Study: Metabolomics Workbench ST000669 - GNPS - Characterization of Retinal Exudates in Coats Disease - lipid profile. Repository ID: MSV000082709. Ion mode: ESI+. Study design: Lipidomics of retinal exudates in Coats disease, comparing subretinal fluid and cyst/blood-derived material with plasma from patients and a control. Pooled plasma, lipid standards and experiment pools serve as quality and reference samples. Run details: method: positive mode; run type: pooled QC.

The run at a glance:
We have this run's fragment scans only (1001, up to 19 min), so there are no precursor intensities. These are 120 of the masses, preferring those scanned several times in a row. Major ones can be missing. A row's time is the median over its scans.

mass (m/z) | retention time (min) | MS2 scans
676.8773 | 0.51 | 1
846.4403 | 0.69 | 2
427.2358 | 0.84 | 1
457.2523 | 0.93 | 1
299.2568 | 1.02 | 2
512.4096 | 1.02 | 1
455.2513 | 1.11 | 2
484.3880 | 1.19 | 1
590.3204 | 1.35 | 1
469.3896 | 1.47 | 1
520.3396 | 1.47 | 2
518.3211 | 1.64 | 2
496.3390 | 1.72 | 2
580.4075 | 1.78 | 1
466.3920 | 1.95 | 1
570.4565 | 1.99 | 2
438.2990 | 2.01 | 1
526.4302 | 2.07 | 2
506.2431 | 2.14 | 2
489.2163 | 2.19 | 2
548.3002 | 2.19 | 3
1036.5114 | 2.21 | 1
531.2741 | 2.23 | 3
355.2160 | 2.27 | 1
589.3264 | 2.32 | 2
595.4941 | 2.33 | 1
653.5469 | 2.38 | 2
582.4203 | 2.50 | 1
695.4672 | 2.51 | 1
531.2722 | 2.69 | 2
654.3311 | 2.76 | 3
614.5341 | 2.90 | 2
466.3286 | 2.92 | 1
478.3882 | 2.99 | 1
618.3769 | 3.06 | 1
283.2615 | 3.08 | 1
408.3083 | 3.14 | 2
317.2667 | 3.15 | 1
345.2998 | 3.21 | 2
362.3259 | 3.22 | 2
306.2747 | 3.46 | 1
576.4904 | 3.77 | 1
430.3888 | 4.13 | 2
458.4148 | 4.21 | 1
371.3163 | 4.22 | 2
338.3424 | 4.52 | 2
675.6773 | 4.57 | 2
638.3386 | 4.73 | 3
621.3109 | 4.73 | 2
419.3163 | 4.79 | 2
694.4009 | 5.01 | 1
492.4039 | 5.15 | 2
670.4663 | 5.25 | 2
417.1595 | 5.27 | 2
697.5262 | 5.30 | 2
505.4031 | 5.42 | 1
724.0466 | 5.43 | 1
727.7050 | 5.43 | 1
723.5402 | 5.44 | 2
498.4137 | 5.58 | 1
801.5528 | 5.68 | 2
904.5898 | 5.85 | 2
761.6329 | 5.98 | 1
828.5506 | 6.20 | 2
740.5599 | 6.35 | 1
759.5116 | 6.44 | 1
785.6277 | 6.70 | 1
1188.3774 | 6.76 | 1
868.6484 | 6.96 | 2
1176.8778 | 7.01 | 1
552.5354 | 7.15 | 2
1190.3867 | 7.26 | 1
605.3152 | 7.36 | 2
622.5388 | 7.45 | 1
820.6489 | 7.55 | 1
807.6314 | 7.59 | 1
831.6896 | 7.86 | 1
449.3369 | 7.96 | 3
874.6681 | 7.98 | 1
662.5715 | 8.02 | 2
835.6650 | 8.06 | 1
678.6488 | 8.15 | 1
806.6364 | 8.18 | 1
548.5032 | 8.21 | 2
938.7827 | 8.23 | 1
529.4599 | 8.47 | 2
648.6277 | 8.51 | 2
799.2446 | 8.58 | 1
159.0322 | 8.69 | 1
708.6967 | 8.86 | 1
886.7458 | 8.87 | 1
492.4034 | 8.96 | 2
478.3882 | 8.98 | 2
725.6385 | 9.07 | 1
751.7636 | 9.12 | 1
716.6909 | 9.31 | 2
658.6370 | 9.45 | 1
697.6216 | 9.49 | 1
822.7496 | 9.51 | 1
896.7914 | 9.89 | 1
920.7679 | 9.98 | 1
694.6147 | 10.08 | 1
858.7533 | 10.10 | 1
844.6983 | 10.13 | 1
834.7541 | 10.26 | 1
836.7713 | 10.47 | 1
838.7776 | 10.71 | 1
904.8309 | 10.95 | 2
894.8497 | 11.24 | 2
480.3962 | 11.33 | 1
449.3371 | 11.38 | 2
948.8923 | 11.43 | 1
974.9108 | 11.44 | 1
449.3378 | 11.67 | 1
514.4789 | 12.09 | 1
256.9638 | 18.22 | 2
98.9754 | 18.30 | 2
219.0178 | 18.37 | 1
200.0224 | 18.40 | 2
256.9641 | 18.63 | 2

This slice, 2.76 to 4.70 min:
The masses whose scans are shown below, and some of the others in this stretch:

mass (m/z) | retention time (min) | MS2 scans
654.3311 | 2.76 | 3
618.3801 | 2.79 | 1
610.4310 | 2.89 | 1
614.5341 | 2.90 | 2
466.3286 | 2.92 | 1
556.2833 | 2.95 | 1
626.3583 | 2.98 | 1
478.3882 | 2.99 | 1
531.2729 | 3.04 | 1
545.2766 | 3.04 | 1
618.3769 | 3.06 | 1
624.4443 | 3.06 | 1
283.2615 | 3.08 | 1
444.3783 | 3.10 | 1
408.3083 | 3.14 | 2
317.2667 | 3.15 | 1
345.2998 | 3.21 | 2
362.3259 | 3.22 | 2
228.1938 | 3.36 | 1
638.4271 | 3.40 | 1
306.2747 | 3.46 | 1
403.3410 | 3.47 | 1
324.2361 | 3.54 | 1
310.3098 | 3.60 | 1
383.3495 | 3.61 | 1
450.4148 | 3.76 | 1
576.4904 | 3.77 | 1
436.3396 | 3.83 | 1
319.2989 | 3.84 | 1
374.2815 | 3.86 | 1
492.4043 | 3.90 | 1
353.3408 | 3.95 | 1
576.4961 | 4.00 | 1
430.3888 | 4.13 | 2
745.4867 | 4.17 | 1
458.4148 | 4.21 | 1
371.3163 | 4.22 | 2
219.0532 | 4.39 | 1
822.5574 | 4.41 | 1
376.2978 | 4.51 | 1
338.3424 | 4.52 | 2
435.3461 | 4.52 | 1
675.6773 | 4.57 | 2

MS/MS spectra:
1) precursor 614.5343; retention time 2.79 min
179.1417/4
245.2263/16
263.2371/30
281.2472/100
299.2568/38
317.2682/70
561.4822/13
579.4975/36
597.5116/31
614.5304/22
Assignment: C36H72NO6+; most likely C36H68O6 as [M+NH4]+. No structure assigned.
Assigned peaks: 614.5304: C36H72NO6+ (precursor); 597.5116: C36H69O6+ loss of NH3; 579.4975: C36H67O5+ loss of H2O + NH3; 317.2682: C18H37O4+; 299.2568: C18H35O3+; 281.2472: C18H33O2+; 263.2371: C18H31O+; 245.2263: C18H29+

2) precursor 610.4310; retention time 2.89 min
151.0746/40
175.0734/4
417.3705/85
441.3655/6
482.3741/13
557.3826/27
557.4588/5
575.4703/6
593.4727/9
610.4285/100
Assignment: C34H60NO8+; most likely C34H56O8 as [M+NH4]+. No structure assigned. Likely class: Prenol lipids.
Ranked candidates for C34H56O8 [M+NH4]+: Cc1c(OC2OC(C(=O)O)C(O)C(O)C2O)cc2c(c1C)OC(C)(CCCC(C)CCCC(C)CCCC(C)C)CC2 (in silico): 19%; not listed: 81%
Assigned peaks: 610.4285: C34H60NO8+ (precursor); 557.3826: C34H53O6+ loss of 2 H2O + NH3; 482.3741: C32H50O3+•; 417.3705: C28H49O2+; 151.0746: C9H11O2+

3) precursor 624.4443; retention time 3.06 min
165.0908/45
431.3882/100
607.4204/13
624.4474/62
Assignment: C35H62NO8+; most likely C35H58O8 as [M+NH4]+. No structure assigned. Likely class: Prenol lipids.
Ranked candidates for C35H58O8 [M+NH4]+: Cc1c(C)c2c(c(C)c1OC1OC(C(=O)O)C(O)C(O)C1O)CCC(C)(CCCC(C)CCCC(C)CCCC(C)C)O2 (in silico): 23%; not listed: 77%
Assigned peaks: 624.4474: C35H62NO8+ (precursor); 607.4204: C35H59O8+ loss of NH3; 431.3882: C29H51O2+; 165.0908: C10H13O2+

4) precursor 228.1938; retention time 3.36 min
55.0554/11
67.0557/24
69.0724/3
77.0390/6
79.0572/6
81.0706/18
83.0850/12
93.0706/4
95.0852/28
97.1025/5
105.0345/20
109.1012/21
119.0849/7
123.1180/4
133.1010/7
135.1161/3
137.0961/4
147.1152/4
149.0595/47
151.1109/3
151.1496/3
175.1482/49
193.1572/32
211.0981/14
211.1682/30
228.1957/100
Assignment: Ion formula C13H26NO2+; adduct and structure open. Likely class: Fatty Acyls.
Assigned peaks: 228.1957: C13H26NO2+ (precursor); 211.1682: C13H23O2+ loss of NH3; 175.1482: C13H19+ loss of 2 H2O + NH3; 151.1109: C10H15O+; 135.1161: C10H15+; 133.1010: C10H13+; 119.0849: C9H11+; 109.1012: C8H13+; 95.0852: C7H11+; 93.0706: C7H9+; 83.0850: C6H11+; 81.0706: C6H9+; 77.0390: C6H5+

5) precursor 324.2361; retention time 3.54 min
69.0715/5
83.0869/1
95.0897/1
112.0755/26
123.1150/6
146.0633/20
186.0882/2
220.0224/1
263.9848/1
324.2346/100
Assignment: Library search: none. Candidate ion formulas, none certain: C19H34NOS+, score 0.42.

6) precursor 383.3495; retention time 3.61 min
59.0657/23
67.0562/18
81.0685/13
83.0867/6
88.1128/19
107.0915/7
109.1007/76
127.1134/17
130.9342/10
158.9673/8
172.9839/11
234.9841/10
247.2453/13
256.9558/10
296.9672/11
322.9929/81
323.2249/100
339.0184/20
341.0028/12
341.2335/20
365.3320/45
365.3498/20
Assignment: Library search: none. Formula: undetermined. By mass alone: 109.1007 C8H13+, 88.1128 C5H14N+.

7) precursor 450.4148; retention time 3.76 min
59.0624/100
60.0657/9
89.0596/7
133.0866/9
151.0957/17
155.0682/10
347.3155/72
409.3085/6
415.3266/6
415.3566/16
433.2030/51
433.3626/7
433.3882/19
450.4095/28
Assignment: C25H56NO5+; most likely C25H52O5 as [M+NH4]+. No structure assigned.

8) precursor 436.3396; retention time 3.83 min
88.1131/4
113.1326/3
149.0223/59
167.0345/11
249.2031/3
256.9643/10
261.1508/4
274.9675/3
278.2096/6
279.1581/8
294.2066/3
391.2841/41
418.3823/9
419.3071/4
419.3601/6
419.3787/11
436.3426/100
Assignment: C26H46NO4+; most likely C26H42O4 as [M+NH4]+. No structure assigned. Likely class: Benzene and substituted derivatives.
Assigned peaks: 436.3426: C26H46NO4+ (precursor); 391.2841: C24H39O4+ loss of C2H7N; 294.2066: C17H28NO3+; 279.1581: C16H23O4+; 278.2096: C17H28NO2+; 167.0345: C8H7O4+; 149.0223: C8H5O3+; 113.1326: C8H17+

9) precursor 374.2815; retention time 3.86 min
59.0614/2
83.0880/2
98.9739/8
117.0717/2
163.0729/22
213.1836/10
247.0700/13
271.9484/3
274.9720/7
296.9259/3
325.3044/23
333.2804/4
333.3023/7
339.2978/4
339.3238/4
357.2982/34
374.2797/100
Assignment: Ion formula C22H41KNO+; adduct and structure open. This ion alone may not settle the call.

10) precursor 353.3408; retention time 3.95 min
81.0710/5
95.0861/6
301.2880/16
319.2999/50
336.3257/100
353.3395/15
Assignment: Tentative composition C23H45O2+. This spectrum alone may not be enough to confirm it. Some main peaks are unassigned, so the spectrum may be mixed.

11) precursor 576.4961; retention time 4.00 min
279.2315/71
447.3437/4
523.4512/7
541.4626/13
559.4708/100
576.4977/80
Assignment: C36H66NO4+; most likely C36H62O4 as [M+NH4]+. No structure assigned. Likely class: Fatty Acyls.
Assigned peaks: 576.4977: C36H66NO4+ (precursor); 559.4708: C36H63O4+ loss of NH3; 541.4626: C36H61O3+ loss of H2O + NH3; 523.4512: C36H59O2+ loss of 2 H2O + NH3; 279.2315: C18H31O2+

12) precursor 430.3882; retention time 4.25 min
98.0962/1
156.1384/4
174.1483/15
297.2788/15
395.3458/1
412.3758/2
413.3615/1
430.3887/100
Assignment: C25H52NO4+; most likely C25H51NO4 as [M+H]+. No structure assigned. Likely class: Fatty Acyls.
Ranked candidates for C25H51NO4 [M+H]+: CCCCCCCCCCCCCCCC(=O)OC(C)CN(CC(C)O)CC(C)O (in silico): 17%; not listed: 83%
Assigned peaks: 430.3887: C25H52NO4+ (precursor); 413.3615: C25H49O4+ loss of NH3; 412.3758: C25H50NO3+ loss of H2O; 297.2788: C19H37O2+; 174.1483: C9H20NO2+; 156.1384: C9H18NO+; 98.0962: C6H12N+

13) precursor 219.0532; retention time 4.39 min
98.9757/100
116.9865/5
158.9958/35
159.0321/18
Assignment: Likely metal adduct ion.

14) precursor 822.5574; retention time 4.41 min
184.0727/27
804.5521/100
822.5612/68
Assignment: Tentatively the lipid PC 38:6;O (C46H80NO9P, [M+H]+). This scan alone may not settle the call.
Assigned peaks: 822.5612: C46H81NO9P+ (precursor); 804.5521: C46H79NO8P+ loss of H2O; 184.0727: C5H15NO4P+

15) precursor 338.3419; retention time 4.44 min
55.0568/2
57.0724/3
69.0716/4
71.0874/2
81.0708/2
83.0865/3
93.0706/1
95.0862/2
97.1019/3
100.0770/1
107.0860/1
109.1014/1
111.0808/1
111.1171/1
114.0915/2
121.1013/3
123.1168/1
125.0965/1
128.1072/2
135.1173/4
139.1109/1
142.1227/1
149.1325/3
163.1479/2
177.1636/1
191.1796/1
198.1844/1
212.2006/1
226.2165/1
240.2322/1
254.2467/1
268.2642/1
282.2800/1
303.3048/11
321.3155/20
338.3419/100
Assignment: Ion formula C22H44NO+; adduct and structure open. Likely class: Fatty Acyls.
Assigned peaks: 338.3419: C22H44NO+ (precursor); 321.3155: C22H41O+ loss of NH3; 303.3048: C22H39+ loss of H2O + NH3; 282.2800: C18H36NO+ loss of C4H8; 268.2642: C17H34NO+ loss of C5H10; 254.2467: C16H32NO+ loss of C6H12; 240.2322: C15H30NO+ loss of C7H14; 226.2165: C14H28NO+; 212.2006: C13H26NO+; 198.1844: C12H24NO+; 177.1636: C13H21+; 163.1479: C12H19+; 149.1325: C11H17+; 142.1227: C8H16NO+; 139.1109: C9H15O+; 135.1173: C10H15+; 128.1072: C7H14NO+; 125.0965: C8H13O+; 123.1168: C9H15+; 121.1013: C9H13+; 114.0915: C6H12NO+; 111.1171: C8H15+; 111.0808: C7H11O+; 109.1014: C8H13+; 107.0860: C8H11+; 97.1019: C7H13+; 95.0862: C7H11+; 93.0706: C7H9+; 81.0708: C6H9+

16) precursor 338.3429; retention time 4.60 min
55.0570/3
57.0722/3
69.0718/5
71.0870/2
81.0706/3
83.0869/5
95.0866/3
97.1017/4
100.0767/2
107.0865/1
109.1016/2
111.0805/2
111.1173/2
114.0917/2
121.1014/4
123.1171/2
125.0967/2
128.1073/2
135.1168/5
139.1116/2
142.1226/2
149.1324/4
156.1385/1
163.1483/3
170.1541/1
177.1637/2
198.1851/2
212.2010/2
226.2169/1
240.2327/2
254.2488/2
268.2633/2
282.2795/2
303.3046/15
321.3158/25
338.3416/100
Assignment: Ion formula C22H44NO+; adduct and structure open. Likely class: Fatty Acyls.
Assigned peaks: 338.3416: C22H44NO+ (precursor); 321.3158: C22H41O+ loss of NH3; 303.3046: C22H39+ loss of H2O + NH3; 282.2795: C18H36NO+ loss of C4H8; 268.2633: C17H34NO+ loss of C5H10; 254.2488: C16H32NO+ loss of C6H12; 240.2327: C15H30NO+ loss of C7H14; 226.2169: C14H28NO+; 212.2010: C13H26NO+; 198.1851: C12H24NO+; 177.1637: C13H21+; 170.1541: C10H20NO+; 163.1483: C12H19+; 156.1385: C9H18NO+; 149.1324: C11H17+; 142.1226: C8H16NO+; 139.1116: C9H15O+; 135.1168: C10H15+; 128.1073: C7H14NO+; 125.0967: C8H13O+; 123.1171: C9H15+; 121.1014: C9H13+; 114.0917: C6H12NO+; 111.1173: C8H15+; 111.0805: C7H11O+; 109.1016: C8H13+; 97.1017: C7H13+; 81.0706: C6H9+

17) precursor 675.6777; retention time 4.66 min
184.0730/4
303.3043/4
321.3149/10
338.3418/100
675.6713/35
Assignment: Ion formula C44H87N2O2+; adduct and structure open. Likely class: Fatty Acyls.
Assigned peaks: 675.6713: C44H87N2O2+ (precursor); 338.3418: C22H44NO+; 321.3149: C22H41O+; 303.3043: C22H39+

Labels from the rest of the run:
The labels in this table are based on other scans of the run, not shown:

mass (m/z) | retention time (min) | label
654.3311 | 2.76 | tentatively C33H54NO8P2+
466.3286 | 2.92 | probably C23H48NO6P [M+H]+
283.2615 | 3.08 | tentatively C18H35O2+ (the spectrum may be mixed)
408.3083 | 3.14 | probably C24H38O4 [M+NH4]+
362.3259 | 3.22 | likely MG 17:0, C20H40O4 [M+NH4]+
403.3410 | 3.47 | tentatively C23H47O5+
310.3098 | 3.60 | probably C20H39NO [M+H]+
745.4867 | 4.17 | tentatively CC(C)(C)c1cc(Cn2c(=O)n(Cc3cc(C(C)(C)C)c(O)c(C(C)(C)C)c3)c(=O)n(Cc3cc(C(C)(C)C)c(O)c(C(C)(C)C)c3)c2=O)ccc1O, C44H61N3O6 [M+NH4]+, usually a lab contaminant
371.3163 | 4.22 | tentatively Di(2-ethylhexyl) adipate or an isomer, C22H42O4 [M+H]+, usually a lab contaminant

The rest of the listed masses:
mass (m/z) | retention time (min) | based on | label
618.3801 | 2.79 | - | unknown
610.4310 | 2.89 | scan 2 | probably C34H56O8 [M+NH4]+
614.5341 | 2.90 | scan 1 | probably C36H68O6 [M+NH4]+
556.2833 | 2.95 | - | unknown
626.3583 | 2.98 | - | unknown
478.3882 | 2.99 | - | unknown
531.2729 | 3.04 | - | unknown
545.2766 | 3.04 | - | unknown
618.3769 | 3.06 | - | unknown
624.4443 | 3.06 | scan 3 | probably C35H58O8 [M+NH4]+
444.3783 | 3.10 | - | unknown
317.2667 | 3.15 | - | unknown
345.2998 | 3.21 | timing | probably [M+H]+ of the molecule that gives 362.3259 (likely MG 17:0)
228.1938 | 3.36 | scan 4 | C13H26NO2+
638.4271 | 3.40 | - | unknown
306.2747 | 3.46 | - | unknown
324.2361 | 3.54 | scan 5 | unknown
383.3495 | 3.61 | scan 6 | unknown
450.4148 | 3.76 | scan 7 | probably C25H52O5 [M+NH4]+
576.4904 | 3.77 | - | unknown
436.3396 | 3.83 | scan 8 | probably C26H42O4 [M+NH4]+
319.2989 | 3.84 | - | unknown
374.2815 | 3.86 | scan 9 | probably C22H41KNO+
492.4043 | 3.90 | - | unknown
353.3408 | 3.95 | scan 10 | tentatively C23H45O2+ (the spectrum may be mixed)
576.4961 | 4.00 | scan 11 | probably C36H62O4 [M+NH4]+
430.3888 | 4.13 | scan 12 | probably C25H51NO4 [M+H]+
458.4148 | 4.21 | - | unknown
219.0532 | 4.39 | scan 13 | probably a metal adduct ion
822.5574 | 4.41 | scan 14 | tentatively PC 38:6;O, C46H80NO9P [M+H]+
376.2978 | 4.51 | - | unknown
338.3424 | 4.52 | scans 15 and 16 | C22H44NO+
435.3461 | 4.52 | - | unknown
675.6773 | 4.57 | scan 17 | C44H87N2O2+

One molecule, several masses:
- At 3.22 min, 2 masses probably come from one molecule, likely MG 17:0 (C20H40O4): 362.3259 [M+NH4]+ and 345.2998 [M+H]+.